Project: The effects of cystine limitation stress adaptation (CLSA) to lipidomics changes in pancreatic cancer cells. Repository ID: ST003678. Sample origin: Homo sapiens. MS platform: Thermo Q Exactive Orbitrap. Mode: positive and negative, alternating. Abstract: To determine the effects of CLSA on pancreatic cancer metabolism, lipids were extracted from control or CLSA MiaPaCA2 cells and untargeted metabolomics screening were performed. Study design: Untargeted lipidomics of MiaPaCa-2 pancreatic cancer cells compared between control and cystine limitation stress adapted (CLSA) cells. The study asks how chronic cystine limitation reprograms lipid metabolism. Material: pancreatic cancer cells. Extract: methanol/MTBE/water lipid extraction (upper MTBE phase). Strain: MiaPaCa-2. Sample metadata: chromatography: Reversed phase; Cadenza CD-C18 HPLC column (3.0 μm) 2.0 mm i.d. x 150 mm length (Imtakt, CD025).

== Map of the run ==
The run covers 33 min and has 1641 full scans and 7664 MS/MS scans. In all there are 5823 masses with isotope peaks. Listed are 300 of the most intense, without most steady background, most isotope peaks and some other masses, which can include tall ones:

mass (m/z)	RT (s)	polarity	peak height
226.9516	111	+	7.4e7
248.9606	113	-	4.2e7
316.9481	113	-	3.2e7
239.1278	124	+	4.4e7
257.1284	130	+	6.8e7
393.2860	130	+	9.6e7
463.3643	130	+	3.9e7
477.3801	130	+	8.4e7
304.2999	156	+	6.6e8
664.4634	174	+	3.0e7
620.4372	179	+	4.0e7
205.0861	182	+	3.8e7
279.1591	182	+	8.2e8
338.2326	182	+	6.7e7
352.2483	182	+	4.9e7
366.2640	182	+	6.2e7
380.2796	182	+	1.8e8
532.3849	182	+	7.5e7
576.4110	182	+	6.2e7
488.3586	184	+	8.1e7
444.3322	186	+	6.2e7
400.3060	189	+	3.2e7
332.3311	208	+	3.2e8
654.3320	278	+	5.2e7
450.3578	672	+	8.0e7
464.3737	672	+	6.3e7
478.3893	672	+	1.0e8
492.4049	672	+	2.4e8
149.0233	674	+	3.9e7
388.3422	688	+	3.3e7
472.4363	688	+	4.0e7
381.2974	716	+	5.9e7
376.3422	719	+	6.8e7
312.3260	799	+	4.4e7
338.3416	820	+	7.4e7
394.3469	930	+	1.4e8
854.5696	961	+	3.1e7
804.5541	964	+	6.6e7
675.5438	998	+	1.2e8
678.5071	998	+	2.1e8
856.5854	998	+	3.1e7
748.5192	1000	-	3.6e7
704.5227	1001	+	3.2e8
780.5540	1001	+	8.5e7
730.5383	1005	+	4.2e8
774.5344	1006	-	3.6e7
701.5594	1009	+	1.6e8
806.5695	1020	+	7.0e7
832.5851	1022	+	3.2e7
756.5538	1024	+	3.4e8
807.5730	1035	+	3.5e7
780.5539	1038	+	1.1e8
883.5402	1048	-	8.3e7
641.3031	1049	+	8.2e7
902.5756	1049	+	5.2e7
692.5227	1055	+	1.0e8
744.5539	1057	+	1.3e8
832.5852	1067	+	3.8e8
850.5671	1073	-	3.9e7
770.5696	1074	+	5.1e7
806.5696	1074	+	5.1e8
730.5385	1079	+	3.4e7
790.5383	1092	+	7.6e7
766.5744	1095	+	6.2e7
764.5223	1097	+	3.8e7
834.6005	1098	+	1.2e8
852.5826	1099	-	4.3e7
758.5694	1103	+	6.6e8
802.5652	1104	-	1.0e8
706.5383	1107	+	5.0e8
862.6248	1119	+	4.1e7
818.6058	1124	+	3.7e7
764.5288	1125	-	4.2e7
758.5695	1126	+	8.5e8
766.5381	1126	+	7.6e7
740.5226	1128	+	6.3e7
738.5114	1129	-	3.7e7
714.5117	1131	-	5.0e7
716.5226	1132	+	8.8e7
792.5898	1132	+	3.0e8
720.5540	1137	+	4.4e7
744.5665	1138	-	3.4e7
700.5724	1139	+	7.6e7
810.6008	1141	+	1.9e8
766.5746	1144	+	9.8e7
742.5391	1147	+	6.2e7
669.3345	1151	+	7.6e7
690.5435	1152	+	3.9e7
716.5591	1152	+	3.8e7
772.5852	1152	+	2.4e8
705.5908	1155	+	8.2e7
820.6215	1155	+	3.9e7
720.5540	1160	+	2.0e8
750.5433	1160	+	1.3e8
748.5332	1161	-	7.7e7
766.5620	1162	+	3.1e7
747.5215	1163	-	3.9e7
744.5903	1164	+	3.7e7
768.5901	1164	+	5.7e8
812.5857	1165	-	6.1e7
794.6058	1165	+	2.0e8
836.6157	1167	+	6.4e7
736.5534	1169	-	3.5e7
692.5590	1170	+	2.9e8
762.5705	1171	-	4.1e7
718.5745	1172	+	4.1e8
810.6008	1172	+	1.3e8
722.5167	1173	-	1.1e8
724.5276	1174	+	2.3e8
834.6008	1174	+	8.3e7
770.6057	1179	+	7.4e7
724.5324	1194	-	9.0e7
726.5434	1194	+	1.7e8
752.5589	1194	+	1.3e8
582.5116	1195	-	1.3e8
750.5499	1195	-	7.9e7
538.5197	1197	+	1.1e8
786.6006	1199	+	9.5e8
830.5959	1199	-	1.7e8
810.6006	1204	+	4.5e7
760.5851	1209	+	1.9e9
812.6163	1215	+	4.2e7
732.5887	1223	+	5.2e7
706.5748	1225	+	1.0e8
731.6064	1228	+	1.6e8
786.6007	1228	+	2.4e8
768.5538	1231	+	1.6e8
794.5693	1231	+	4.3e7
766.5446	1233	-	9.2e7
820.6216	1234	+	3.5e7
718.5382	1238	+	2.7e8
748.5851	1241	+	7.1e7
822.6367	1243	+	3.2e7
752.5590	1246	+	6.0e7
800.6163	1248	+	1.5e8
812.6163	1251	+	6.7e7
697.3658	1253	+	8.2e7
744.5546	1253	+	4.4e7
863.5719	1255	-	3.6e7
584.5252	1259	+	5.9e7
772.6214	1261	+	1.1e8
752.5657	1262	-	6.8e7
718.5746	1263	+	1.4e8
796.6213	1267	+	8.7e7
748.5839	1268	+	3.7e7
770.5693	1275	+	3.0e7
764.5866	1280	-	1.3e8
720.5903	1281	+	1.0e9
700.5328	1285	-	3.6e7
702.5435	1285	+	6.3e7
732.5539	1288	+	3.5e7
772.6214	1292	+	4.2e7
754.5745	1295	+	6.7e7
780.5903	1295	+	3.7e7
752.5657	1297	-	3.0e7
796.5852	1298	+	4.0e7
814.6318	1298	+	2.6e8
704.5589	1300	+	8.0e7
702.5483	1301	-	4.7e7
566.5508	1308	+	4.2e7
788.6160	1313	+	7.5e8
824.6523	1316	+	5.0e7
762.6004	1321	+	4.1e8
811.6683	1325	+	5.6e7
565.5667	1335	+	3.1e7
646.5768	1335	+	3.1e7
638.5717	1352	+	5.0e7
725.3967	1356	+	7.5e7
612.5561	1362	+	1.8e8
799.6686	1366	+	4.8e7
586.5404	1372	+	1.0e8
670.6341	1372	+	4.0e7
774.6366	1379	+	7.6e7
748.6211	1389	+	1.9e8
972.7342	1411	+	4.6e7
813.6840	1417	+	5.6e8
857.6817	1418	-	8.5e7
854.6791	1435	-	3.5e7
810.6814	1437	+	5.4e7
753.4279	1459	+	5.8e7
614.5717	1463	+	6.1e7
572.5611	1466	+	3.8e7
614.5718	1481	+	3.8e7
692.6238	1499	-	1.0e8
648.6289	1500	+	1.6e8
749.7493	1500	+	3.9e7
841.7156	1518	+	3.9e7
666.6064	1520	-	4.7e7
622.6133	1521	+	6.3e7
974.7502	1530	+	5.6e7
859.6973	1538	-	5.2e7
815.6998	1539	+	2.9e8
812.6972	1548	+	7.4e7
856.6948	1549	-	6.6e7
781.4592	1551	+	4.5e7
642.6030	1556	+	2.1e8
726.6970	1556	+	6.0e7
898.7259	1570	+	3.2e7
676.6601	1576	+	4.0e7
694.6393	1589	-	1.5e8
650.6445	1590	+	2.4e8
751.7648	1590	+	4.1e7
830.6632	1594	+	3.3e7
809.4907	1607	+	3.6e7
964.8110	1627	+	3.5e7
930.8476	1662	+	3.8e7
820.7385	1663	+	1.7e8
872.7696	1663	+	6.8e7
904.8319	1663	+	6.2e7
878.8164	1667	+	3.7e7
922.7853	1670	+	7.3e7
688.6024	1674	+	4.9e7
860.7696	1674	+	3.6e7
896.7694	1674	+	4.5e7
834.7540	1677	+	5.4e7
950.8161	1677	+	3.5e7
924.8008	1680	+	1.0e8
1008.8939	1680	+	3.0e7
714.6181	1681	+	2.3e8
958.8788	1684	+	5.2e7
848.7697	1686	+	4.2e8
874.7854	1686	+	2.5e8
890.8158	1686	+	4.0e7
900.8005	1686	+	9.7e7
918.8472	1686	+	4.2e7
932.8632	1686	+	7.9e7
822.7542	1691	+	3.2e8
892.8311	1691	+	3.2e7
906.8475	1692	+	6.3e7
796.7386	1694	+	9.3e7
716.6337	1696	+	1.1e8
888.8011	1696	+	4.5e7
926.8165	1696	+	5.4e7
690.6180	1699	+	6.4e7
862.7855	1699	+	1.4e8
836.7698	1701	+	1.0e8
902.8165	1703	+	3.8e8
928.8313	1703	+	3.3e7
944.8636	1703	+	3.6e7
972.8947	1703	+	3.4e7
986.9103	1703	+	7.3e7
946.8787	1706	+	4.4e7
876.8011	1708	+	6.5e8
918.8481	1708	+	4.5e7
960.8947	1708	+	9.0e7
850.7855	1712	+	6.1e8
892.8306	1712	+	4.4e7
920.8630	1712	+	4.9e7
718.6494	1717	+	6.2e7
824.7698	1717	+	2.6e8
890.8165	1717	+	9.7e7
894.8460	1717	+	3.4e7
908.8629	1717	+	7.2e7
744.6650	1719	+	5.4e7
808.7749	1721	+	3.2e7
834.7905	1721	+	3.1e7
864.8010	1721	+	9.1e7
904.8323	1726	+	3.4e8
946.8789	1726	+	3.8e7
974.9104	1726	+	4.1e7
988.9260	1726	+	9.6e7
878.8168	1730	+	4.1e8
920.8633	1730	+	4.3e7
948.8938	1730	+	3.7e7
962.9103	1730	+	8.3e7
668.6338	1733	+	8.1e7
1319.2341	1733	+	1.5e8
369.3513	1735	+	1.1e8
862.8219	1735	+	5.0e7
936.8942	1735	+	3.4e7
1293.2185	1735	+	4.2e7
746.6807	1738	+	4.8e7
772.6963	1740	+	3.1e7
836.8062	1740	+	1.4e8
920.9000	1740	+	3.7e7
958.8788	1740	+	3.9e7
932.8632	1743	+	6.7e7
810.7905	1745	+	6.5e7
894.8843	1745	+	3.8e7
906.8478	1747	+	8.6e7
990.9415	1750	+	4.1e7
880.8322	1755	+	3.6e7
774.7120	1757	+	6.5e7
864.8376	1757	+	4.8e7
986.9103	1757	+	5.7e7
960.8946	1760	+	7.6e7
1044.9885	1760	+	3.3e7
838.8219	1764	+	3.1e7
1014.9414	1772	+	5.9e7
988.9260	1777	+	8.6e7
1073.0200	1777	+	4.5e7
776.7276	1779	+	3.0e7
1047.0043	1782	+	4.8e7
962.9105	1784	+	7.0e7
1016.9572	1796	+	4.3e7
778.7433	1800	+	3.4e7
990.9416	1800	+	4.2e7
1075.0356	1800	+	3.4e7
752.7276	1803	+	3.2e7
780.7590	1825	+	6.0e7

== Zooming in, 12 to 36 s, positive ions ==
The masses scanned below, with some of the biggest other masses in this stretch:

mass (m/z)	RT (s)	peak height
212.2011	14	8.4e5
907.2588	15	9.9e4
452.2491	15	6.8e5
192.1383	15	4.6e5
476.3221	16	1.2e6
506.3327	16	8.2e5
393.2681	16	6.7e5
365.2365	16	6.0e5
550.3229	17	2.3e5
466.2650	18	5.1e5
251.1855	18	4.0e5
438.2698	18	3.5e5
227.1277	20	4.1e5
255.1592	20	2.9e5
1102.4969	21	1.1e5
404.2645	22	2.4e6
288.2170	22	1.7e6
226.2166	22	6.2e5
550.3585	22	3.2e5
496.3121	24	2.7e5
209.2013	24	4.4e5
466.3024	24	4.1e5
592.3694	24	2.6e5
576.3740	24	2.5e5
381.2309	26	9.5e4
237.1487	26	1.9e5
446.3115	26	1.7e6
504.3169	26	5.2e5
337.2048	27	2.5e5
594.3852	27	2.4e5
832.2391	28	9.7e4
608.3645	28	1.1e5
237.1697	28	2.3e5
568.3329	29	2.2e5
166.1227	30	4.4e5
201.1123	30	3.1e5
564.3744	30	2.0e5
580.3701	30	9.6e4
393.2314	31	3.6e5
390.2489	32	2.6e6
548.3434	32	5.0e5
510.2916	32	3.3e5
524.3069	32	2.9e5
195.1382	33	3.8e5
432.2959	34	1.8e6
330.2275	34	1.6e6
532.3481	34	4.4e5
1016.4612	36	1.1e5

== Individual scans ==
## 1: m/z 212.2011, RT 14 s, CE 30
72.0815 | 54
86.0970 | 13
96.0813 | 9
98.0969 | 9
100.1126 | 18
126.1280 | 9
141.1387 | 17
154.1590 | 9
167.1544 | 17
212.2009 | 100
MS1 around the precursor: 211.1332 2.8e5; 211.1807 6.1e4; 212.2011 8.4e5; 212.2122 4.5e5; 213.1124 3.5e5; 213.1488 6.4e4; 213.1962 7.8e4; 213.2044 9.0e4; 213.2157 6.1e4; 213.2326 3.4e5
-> Ion formula probably C13H26NO+.
Annotated peaks:
72.0815 C4H10N+
86.0970 C5H12N+
96.0813 C6H10N+
98.0969 C6H12N+
100.1126 C6H14N+
126.1280 C8H16N+ loss of C5H10O
154.1590 C10H20N+ loss of C3H6O
212.2009 precursor

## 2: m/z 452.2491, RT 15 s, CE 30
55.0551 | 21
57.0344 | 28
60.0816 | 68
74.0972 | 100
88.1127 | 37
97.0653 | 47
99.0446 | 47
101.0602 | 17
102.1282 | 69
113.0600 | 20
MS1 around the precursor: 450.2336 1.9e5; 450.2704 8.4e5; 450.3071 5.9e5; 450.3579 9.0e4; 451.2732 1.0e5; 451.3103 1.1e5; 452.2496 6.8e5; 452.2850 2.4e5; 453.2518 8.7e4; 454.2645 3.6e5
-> Formula candidates: C20H38NO10+, score 0.86. Assuming C20H38NO10+: assigned ions: 113.0600 C6H9O2+, 101.0602 C5H9O2+, 99.0446 C5H7O2+, 97.0653 C6H9O+, 57.0344 C3H5O+, 55.0551 C4H7+. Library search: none.

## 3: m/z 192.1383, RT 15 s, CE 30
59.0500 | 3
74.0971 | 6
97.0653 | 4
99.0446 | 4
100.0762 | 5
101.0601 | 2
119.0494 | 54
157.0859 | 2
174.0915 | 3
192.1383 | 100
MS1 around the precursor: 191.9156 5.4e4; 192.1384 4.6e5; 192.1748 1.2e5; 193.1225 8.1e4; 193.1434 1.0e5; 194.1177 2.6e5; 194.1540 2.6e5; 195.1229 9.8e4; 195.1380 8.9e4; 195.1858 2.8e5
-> Likely DEET, CCN(CC)C(=O)c1cccc(C)c1 (C12H17NO, [M+H]+).
Chance of each structure for C12H17NO [M+H]+:
DEET, CCN(CC)C(=O)c1cccc(C)c1 (0.76)
N,N-diethyl-4-methylbenzamide, CCN(CC)C(=O)c1ccc(C)cc1 (0.04)
other (0.20)
Annotated peaks:
59.0500 C3H7O+
74.0971 C4H12N+ (piece *N(CC)CC)
97.0653 C6H9O+ loss of C6H9N
100.0762 C5H10NO+ (piece *C(=O)N(CC)CC)
119.0494 C8H7O+ (piece *C(=O)c1cccc(C)c1)
192.1383 precursor

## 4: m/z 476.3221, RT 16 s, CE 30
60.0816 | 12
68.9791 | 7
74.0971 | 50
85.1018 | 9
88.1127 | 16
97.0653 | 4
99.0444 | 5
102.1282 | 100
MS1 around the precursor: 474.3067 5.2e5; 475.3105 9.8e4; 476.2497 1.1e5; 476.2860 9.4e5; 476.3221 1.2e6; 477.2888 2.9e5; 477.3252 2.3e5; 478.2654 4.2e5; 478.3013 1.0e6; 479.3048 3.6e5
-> Formula candidates: C24H46NO8+, score 0.89. Assuming C24H46NO8+: assigned product ions: 102.1282 C6H16N+, 99.0444 C5H7O2+, 97.0653 C6H9O+, 88.1127 C5H14N+, 85.1018 C6H13+, 74.0971 C4H12N+, 60.0816 C3H10N+. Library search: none.

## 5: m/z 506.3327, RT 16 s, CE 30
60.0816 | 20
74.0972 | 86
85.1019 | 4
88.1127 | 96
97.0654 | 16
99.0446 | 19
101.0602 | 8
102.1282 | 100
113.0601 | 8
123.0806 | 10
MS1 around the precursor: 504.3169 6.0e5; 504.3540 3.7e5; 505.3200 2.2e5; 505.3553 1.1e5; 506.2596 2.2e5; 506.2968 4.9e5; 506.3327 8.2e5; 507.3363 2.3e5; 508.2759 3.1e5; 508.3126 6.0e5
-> Formula candidates: C25H48NO9+, score 0.83. Assuming C25H48NO9+: assigned product ions: 123.0806 C8H11O+, 113.0601 C6H9O2+, 101.0602 C5H9O2+, 99.0446 C5H7O2+, 97.0654 C6H9O+. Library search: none.

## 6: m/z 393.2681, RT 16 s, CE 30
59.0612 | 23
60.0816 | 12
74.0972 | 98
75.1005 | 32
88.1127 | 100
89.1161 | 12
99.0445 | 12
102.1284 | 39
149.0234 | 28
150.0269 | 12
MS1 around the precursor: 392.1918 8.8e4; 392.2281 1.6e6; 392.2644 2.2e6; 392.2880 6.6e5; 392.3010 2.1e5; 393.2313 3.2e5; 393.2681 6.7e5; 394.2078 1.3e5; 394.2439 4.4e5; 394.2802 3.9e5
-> By mass alone: 102.1284 C6H16N+, 99.0445 C5H7O2+, 88.1127 C5H14N+, 74.0972 C4H12N+, 59.0612 C2H7N2+. No formula scored well. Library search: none.

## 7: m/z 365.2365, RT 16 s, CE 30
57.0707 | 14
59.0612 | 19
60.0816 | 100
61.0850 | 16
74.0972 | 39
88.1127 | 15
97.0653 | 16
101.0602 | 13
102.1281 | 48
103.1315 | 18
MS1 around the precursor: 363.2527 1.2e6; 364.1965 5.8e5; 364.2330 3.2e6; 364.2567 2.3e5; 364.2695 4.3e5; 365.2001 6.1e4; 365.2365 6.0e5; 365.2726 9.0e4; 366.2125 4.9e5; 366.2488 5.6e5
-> By mass alone: 102.1281 C6H16N+, 101.0602 C5H9O2+, 97.0653 C6H9O+, 88.1127 C5H14N+, 74.0972 C4H12N+, 60.0816 C3H10N+, 57.0707 C4H9+. No formula scored well. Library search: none.

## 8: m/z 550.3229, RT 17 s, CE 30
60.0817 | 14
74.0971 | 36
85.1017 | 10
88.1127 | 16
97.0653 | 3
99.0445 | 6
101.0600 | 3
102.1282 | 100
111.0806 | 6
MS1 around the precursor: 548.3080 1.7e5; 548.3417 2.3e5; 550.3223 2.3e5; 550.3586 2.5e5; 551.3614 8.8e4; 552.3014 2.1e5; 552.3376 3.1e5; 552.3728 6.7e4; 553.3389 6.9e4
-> Formula candidates: C26H48NO11+, score 0.76. Assuming C26H48NO11+: assigned ions: 111.0806 C7H11O+, 99.0445 C5H7O2+, 85.1017 C6H13+. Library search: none. The spectrum may be mixed.

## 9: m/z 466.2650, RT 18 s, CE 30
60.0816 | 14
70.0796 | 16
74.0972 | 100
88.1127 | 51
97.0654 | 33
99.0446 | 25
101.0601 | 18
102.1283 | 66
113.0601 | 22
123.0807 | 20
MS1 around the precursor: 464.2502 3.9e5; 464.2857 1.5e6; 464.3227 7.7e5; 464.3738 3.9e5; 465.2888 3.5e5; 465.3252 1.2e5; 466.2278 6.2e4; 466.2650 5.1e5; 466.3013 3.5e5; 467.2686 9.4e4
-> Formula candidates: C21H40NO10+, score 0.81. Assuming C21H40NO10+: fragment formulas: 123.0807 C8H11O+, 113.0601 C6H9O2+, 101.0601 C5H9O2+, 99.0446 C5H7O2+, 97.0654 C6H9O+. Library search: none.

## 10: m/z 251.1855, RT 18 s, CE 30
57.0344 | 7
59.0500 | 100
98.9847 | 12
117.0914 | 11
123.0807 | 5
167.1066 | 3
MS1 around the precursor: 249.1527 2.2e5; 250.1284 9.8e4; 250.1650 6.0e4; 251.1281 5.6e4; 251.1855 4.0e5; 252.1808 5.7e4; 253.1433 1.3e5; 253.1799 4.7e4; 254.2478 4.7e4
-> Ion formula probably C12H27O5+. The call may need more than this one scan.
Chance of each structure for C12H26O5 [M+H]+:
Tetrapropylene glycol, CC(O)COC(C)COC(C)COC(C)CO (0.21)
other (0.79)
Annotated peaks:
57.0344 C3H5O+
59.0500 C3H7O+
117.0914 C6H13O2+
123.0807 C8H11O+

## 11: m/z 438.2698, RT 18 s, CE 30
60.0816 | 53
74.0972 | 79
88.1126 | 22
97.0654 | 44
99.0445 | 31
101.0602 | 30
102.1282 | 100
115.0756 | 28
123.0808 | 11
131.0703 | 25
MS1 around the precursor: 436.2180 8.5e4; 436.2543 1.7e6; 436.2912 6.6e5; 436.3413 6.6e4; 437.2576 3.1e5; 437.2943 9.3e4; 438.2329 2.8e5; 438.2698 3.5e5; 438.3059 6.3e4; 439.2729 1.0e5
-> By mass alone: 131.0703 C6H11O3+, 123.0808 C8H11O+, 115.0756 C6H11O2+, 102.1282 C6H16N+, 101.0602 C5H9O2+, 99.0445 C5H7O2+, 97.0654 C6H9O+, 88.1126 C5H14N+, 74.0972 C4H12N+. No formula scored well. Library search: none.

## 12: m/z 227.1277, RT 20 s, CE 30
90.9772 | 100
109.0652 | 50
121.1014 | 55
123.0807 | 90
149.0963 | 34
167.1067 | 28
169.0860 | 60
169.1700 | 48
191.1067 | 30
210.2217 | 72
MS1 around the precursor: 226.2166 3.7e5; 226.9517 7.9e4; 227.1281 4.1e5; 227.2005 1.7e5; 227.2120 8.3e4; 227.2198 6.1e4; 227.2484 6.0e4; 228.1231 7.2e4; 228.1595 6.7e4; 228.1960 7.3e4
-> Neutral losses: 2 H2O to 191.1067. By mass alone: 149.0963 C10H13O+, 123.0807 C8H11O+, 121.1014 C9H13+, 109.0652 C7H9O+. No formula scored well. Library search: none. The spectrum may be mixed.

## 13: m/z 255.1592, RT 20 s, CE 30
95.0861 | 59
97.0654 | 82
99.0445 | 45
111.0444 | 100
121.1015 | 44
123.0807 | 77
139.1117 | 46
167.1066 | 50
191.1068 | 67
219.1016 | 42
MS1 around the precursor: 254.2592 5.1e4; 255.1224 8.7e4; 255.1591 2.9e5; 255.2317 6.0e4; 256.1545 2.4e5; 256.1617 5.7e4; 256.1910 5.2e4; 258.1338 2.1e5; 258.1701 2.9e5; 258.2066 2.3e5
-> C14H23O4+; most likely C14H22O4 as [M+H]+. No structure assigned.
Annotated peaks:
95.0861 C7H11+
97.0654 C6H9O+
99.0445 C5H7O2+
111.0444 C6H7O2+
121.1015 C9H13+
123.0807 C8H11O+
139.1117 C9H15O+
167.1066 C10H15O2+ loss of C4H8O2
191.1068 C12H15O2+

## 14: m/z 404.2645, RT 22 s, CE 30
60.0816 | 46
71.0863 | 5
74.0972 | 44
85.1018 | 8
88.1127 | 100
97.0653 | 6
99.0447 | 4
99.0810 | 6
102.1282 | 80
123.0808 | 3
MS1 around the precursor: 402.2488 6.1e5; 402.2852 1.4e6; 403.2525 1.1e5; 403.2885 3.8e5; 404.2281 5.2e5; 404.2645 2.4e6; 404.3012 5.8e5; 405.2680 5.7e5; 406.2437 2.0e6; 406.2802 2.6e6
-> By mass alone: 102.1282 C6H16N+, 99.0810 C6H11O+, 97.0653 C6H9O+, 88.1127 C5H14N+, 85.1018 C6H13+, 74.0972 C4H12N+. No formula scored well. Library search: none.

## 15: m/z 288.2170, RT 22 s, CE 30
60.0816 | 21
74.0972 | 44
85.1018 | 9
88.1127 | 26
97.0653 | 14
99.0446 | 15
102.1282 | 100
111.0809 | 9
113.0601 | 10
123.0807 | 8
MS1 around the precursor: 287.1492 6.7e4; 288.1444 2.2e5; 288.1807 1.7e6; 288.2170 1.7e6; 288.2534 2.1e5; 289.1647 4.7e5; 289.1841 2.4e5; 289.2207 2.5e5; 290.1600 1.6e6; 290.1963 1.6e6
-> Ion formula C15H30NO4+; adduct and structure open.
Annotated peaks:
85.1018 C6H13+
97.0653 C6H9O+
99.0446 C5H7O2+
111.0809 C7H11O+
113.0601 C6H9O2+
123.0807 C8H11O+

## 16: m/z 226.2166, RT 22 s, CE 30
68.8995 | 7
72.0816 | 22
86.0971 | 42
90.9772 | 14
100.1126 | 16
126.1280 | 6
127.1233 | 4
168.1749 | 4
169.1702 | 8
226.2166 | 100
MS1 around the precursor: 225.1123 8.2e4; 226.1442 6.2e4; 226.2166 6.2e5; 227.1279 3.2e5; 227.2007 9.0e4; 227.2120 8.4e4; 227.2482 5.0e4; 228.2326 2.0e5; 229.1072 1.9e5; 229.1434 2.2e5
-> C14H28NO+; most likely C14H27NO as [M+H]+. No structure assigned.
Annotated peaks:
72.0816 C4H10N+
86.0971 C5H12N+
100.1126 C6H14N+
126.1280 C8H16N+
168.1749 C11H22N+ loss of C3H6O
226.2166 precursor

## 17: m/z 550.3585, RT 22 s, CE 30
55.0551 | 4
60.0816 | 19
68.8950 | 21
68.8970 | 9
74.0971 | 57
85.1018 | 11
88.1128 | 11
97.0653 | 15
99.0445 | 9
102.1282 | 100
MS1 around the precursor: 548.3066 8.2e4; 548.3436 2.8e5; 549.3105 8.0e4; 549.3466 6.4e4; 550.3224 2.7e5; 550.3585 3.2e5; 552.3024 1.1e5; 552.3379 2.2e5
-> Formula candidates: C27H52NO10+, score 0.67. Assuming C27H52NO10+: fragments: 99.0445 C5H7O2+, 97.0653 C6H9O+, 85.1018 C6H13+. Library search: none.

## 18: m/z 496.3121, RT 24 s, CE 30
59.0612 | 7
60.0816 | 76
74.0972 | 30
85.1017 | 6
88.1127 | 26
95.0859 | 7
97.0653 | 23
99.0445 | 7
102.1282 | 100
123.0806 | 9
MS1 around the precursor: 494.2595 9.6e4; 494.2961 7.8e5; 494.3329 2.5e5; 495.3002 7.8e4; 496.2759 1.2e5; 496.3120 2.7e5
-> Formula candidates: C23H46NO10+, score 0.76. Assuming C23H46NO10+: assigned ions: 123.0806 C8H11O+, 99.0445 C5H7O2+, 97.0653 C6H9O+, 95.0859 C7H11+, 85.1017 C6H13+. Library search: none.

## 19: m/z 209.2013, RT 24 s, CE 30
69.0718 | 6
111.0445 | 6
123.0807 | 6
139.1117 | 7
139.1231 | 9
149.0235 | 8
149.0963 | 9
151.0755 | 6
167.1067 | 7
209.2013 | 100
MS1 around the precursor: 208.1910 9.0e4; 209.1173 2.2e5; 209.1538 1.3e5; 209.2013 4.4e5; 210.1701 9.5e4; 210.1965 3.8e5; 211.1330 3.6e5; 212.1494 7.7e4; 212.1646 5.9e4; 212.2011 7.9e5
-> Ion formula probably C13H25N2+. The call may need more than this one scan.

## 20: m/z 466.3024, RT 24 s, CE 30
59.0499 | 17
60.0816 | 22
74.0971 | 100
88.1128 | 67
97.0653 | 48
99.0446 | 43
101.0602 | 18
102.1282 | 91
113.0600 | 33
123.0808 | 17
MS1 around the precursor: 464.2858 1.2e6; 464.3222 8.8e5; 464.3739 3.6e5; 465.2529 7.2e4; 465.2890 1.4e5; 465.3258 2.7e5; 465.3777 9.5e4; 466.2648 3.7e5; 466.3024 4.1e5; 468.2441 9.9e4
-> By mass alone: 123.0808 C8H11O+, 113.0600 C6H9O2+, 102.1282 C6H16N+, 101.0602 C5H9O2+, 99.0446 C5H7O2+, 97.0653 C6H9O+, 88.1128 C5H14N+, 74.0971 C4H12N+, 60.0816 C3H10N+, 59.0499 C3H7O+. Formula candidates: C22H44NO9+, score 0.43. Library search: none.

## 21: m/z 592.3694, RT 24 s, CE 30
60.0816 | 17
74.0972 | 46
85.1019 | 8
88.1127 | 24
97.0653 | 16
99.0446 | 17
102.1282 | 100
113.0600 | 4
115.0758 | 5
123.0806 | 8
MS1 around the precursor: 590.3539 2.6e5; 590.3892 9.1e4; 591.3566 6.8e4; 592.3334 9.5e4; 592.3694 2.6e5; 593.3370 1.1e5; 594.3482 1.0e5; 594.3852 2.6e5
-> Formula candidates: C29H54NO11+, score 0.72. Assuming C29H54NO11+: assigned ions: 123.0806 C8H11O+, 115.0758 C6H11O2+, 113.0600 C6H9O2+, 99.0446 C5H7O2+, 97.0653 C6H9O+, 85.1019 C6H13+. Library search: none.

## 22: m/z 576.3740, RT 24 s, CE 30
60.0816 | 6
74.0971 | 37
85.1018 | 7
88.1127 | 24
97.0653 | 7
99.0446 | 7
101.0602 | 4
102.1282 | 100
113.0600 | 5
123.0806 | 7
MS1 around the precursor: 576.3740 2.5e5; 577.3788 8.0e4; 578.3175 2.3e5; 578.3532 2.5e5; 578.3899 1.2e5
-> Formula candidates: C29H54NO10+, score 0.87. Assuming C29H54NO10+: peaks explained: 123.0806 C8H11O+, 113.0600 C6H9O2+, 101.0602 C5H9O2+, 99.0446 C5H7O2+, 97.0653 C6H9O+, 85.1018 C6H13+. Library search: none.

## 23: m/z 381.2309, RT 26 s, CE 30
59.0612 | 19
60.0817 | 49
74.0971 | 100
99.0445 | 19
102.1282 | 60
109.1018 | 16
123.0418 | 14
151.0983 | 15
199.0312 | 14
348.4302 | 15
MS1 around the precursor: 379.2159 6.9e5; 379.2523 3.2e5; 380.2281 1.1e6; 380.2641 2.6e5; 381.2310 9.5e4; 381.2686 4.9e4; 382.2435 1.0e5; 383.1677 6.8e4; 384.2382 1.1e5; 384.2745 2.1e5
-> By mass alone: 109.1018 C8H13+, 102.1282 C6H16N+, 99.0445 C5H7O2+, 74.0971 C4H12N+. No formula scored well. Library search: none.

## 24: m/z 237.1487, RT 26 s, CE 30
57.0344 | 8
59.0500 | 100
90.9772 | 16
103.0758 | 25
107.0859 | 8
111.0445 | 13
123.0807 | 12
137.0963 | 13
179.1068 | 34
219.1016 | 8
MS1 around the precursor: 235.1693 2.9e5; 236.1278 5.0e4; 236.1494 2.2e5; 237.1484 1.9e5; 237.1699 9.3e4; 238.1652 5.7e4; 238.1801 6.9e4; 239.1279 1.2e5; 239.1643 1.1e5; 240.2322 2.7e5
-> C14H21O3+; most likely C14H20O3 as [M+H]+. No structure assigned.
Annotated peaks:
57.0344 C3H5O+
59.0500 C3H7O+
103.0758 C5H11O2+
107.0859 C8H11+
111.0445 C6H7O2+
123.0807 C8H11O+
137.0963 C9H13O+
179.1068 C11H15O2+ loss of C3H6O

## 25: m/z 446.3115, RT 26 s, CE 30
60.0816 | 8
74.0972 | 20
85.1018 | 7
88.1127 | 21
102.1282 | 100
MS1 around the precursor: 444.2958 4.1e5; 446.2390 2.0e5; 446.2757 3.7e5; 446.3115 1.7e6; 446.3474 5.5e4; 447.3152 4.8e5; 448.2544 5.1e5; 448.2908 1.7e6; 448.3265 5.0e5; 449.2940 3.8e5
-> Formula candidates: C23H44NO7+, score 0.87. Assuming C23H44NO7+: fragments: 102.1282 C6H16N+, 88.1127 C5H14N+, 85.1018 C6H13+, 74.0972 C4H12N+, 60.0816 C3H10N+. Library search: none.

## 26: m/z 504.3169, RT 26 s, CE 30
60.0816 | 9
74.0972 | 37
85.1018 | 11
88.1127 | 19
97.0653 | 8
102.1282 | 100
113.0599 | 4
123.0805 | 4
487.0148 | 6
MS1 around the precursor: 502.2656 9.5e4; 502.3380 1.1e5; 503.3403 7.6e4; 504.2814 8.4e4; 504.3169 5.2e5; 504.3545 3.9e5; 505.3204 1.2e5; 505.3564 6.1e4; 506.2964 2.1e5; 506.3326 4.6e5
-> Formula candidates: C25H46NO9+, score 0.80. Assuming C25H46NO9+: peaks explained: 123.0805 C8H11O+, 113.0599 C6H9O2+, 97.0653 C6H9O+, 85.1018 C6H13+. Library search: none.

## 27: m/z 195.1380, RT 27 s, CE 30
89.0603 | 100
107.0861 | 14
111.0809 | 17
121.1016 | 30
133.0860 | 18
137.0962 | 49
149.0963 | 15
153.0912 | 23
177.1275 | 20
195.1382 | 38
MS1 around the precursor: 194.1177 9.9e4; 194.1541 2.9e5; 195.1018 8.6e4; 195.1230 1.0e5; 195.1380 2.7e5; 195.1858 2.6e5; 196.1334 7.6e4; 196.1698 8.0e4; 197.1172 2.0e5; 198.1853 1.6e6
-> C12H19O2+; most likely C12H18O2 as [M+H]+. No structure assigned. The spectrum may be mixed.
Annotated peaks:
107.0861 C8H11+ loss of C4H8O2
111.0809 C7H11O+ loss of C5H8O
121.1016 C9H13+ loss of C3H6O2
137.0962 C9H13O+ loss of C3H6O
149.0963 C10H13O+ loss of C2H6O
153.0912 C9H13O2+ loss of C3H6
177.1275 C12H17O+ loss of H2O
195.1382 precursor

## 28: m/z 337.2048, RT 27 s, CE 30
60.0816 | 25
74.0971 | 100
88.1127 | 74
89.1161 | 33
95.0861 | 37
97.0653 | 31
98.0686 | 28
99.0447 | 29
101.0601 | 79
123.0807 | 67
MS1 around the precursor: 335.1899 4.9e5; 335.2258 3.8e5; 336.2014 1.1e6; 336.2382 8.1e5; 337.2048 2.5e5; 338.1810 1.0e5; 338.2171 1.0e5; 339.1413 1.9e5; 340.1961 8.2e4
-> By mass alone: 123.0807 C8H11O+, 101.0601 C5H9O2+, 99.0447 C5H7O2+, 97.0653 C6H9O+, 95.0861 C7H11+, 88.1127 C5H14N+, 74.0971 C4H12N+, 60.0816 C3H10N+. No formula scored well. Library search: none.

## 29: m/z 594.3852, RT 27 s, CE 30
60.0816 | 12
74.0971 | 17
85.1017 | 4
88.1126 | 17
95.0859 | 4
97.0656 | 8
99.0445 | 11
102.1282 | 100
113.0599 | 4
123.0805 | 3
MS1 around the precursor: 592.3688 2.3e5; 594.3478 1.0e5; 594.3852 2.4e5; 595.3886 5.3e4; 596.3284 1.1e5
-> Formula candidates: C29H56NO11+, score 0.63. Assuming C29H56NO11+: assigned ions: 113.0599 C6H9O2+, 99.0445 C5H7O2+, 97.0656 C6H9O+. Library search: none.

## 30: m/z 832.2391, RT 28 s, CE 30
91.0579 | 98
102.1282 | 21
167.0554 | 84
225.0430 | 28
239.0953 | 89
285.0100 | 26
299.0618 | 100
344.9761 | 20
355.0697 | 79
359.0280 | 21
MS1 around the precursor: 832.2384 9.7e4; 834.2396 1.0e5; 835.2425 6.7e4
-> Reads as siloxane background ion.

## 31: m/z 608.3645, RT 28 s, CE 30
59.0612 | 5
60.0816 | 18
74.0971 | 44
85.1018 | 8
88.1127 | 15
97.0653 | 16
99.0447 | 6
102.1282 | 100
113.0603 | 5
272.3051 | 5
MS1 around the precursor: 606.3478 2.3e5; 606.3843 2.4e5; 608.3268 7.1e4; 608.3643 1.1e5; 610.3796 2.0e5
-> Formula candidates: C29H54NO12+, score 0.52. Assuming C29H54NO12+: fragment formulas: 113.0603 C6H9O2+, 99.0447 C5H7O2+, 97.0653 C6H9O+, 85.1018 C6H13+. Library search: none.

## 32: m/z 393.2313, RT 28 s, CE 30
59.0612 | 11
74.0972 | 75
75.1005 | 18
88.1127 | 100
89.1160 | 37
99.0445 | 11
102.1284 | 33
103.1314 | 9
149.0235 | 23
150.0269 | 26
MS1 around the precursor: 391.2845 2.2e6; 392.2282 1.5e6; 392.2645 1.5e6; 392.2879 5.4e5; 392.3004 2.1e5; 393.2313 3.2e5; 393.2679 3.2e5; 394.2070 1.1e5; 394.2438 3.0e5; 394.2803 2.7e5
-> By mass alone: 102.1284 C6H16N+, 99.0445 C5H7O2+, 88.1127 C5H14N+, 74.0972 C4H12N+, 59.0612 C2H7N2+. No formula scored well. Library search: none.

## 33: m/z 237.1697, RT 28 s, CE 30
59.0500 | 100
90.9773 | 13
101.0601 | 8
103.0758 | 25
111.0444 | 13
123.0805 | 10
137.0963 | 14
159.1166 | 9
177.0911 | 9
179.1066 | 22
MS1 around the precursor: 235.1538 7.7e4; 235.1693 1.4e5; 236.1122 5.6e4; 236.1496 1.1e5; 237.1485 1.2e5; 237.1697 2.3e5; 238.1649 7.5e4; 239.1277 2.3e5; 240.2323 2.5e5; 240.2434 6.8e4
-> C11H25O5+; most likely C11H24O5 as [M+H]+. No structure assigned.
Annotated peaks:
59.0500 C3H7O+
101.0601 C5H9O2+
103.0758 C5H11O2+
111.0444 C6H7O2+
123.0805 C8H11O+
137.0963 C9H13O+

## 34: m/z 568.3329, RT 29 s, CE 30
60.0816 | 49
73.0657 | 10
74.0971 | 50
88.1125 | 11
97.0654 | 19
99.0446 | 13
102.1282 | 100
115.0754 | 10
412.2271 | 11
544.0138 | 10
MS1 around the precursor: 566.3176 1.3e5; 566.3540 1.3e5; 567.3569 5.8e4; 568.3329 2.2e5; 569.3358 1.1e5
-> By mass alone: 115.0754 C6H11O2+, 102.1282 C6H16N+, 99.0446 C5H7O2+, 97.0654 C6H9O+, 88.1125 C5H14N+, 74.0971 C4H12N+. No formula scored well. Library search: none.

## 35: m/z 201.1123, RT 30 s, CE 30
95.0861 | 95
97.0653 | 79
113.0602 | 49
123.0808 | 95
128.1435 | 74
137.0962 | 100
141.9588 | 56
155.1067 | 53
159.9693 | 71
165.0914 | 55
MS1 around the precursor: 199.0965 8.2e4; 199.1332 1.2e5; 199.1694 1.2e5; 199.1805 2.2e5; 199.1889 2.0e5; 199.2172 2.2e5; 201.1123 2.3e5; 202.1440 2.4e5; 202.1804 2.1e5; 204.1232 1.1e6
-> Neutral losses: 2 H2O to 165.0914, CH2O2 to 155.1067, CH2O2 + H2O to 137.0962. By mass alone: 155.1067 C9H15O2+, 137.0962 C9H13O+, 123.0808 C8H11O+, 113.0602 C6H9O2+, 97.0653 C6H9O+, 95.0861 C7H11+. No formula scored well. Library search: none.

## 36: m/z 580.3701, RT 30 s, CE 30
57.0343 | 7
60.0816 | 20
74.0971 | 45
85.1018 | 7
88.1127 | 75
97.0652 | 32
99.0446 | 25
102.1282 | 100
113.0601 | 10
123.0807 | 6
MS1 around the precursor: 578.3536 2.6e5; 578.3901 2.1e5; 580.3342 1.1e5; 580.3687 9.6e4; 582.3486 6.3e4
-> Formula candidates: C28H54NO11+, score 0.58. Assuming C28H54NO11+: assigned ions: 123.0807 C8H11O+, 113.0601 C6H9O2+, 99.0446 C5H7O2+, 97.0652 C6H9O+, 85.1018 C6H13+, 57.0343 C3H5O+. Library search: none. The spectrum may be mixed.

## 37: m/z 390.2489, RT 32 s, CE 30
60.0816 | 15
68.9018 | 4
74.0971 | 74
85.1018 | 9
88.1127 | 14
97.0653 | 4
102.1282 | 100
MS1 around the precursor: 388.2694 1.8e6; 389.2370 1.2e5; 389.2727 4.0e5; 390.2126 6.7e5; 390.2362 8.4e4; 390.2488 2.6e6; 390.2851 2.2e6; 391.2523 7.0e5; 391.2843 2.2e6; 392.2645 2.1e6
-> Ion formula probably C19H36NO7+. The spectrum may be mixed.
Annotated peaks:
85.1018 C6H13+

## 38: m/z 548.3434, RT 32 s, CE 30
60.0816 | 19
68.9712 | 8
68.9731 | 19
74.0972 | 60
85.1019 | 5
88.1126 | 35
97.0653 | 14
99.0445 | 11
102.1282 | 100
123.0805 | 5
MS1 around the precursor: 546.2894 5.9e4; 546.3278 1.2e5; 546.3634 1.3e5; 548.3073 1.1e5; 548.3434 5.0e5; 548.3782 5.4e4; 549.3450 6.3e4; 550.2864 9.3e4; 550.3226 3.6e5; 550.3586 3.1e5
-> Formula candidates: C27H50NO10+, score 0.76. Assuming C27H50NO10+: assigned ions: 123.0805 C8H11O+, 99.0445 C5H7O2+, 97.0653 C6H9O+, 85.1019 C6H13+. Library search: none.

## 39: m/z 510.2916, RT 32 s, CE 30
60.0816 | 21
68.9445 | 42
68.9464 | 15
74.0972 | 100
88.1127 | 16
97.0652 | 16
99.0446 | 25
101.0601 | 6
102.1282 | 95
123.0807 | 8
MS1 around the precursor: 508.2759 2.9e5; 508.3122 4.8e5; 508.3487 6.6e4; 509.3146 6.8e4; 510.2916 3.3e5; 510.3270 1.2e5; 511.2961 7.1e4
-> By mass alone: 123.0807 C8H11O+, 102.1282 C6H16N+, 101.0601 C5H9O2+, 99.0446 C5H7O2+, 97.0652 C6H9O+, 88.1127 C5H14N+, 74.0972 C4H12N+, 60.0816 C3H10N+. No formula scored well. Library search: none.

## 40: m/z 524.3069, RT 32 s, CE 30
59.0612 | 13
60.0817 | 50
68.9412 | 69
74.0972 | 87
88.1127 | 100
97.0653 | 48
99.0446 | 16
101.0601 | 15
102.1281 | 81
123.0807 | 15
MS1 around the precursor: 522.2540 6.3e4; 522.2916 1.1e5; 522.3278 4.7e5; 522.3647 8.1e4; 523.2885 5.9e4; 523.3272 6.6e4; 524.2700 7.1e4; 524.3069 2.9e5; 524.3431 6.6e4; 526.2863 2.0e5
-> By mass alone: 123.0807 C8H11O+, 102.1281 C6H16N+, 101.0601 C5H9O2+, 99.0446 C5H7O2+, 97.0653 C6H9O+, 88.1127 C5H14N+, 74.0972 C4H12N+, 59.0612 C2H7N2+. No formula scored well. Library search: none.

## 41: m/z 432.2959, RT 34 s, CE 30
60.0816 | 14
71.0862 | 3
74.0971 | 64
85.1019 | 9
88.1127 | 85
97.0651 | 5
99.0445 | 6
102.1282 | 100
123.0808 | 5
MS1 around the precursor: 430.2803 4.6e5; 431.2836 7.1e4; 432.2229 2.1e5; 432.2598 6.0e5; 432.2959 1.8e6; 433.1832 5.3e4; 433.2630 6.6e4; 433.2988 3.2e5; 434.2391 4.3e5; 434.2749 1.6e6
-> Ion formula probably C22H42NO7+.
Annotated peaks:
85.1019 C6H13+
97.0651 C6H9O+
99.0445 C5H7O2+
123.0808 C8H11O+

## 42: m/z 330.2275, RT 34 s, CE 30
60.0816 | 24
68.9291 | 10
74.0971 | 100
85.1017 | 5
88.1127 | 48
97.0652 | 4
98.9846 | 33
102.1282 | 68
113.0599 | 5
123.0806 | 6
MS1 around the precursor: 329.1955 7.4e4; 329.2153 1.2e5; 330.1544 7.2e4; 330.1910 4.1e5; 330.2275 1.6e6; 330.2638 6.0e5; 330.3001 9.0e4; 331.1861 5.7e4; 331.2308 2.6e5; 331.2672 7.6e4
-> Ion formula probably C17H32NO5+. Another ion of the same compound would help confirm this.
Annotated peaks:
60.0816 C3H10N+
74.0971 C4H12N+
85.1017 C6H13+
88.1127 C5H14N+
97.0652 C6H9O+
102.1282 C6H16N+
113.0599 C6H9O2+
123.0806 C8H11O+

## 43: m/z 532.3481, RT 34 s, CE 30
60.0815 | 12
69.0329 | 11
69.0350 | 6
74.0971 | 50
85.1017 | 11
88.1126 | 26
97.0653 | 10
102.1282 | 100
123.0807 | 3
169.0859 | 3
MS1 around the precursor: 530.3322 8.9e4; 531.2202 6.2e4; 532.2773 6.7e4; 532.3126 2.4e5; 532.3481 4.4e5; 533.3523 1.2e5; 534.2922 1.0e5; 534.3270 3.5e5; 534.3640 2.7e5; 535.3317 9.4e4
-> Formula candidates: C27H50NO9+, score 0.80. Assuming C27H50NO9+: fragments: 97.0653 C6H9O+, 85.1017 C6H13+, 69.0329 C4H5O+. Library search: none.

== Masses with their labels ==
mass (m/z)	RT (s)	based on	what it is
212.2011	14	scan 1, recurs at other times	tentatively C13H26NO+ (perhaps background, or a peak's tail)
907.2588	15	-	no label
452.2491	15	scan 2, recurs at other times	no label (perhaps background, or a peak's tail)
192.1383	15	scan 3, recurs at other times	likely DEET, C12H17NO [M+H]+ (perhaps background, or a peak's tail)
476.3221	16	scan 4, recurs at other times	no label (perhaps background, or a peak's tail)
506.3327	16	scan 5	no label
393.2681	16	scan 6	no label
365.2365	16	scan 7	no label
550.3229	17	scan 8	no label
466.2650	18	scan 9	no label
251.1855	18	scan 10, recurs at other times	tentatively C12H27O5+ (perhaps background, or a peak's tail)
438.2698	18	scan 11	no label
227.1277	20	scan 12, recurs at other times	no label (perhaps background, or a peak's tail)
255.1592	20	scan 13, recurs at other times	probably C14H22O4 [M+H]+ (perhaps background, or a peak's tail)
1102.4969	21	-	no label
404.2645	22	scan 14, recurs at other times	no label (perhaps background, or a peak's tail)
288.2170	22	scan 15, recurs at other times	C15H30NO4+ (perhaps background, or a peak's tail)
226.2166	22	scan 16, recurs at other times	probably C14H27NO [M+H]+ (perhaps background, or a peak's tail)
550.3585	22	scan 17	no label
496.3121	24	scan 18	no label
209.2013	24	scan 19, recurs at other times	tentatively C13H25N2+ (perhaps background, or a peak's tail)
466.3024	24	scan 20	no label
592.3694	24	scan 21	no label
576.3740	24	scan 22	no label
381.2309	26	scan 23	no label
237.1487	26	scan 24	probably C14H20O3 [M+H]+
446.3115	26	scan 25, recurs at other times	no label (perhaps background, or a peak's tail)
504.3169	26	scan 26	no label
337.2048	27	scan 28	no label
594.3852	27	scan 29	no label
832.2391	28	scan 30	probably a siloxane background ion
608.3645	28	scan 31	no label
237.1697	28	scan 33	probably C11H24O5 [M+H]+
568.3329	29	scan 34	no label
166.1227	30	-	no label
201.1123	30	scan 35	no label
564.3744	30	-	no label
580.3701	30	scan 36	no label
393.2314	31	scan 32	no label
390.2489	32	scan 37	tentatively C19H36NO7+ (the spectrum may be mixed)
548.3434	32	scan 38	no label
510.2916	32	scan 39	no label
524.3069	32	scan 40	no label
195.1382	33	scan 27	probably C12H18O2 [M+H]+ (the spectrum may be mixed)
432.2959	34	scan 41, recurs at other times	tentatively C22H42NO7+ (perhaps background, or a peak's tail)
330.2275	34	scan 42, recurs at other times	tentatively C17H32NO5+ (perhaps background, or a peak's tail)
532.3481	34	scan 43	no label
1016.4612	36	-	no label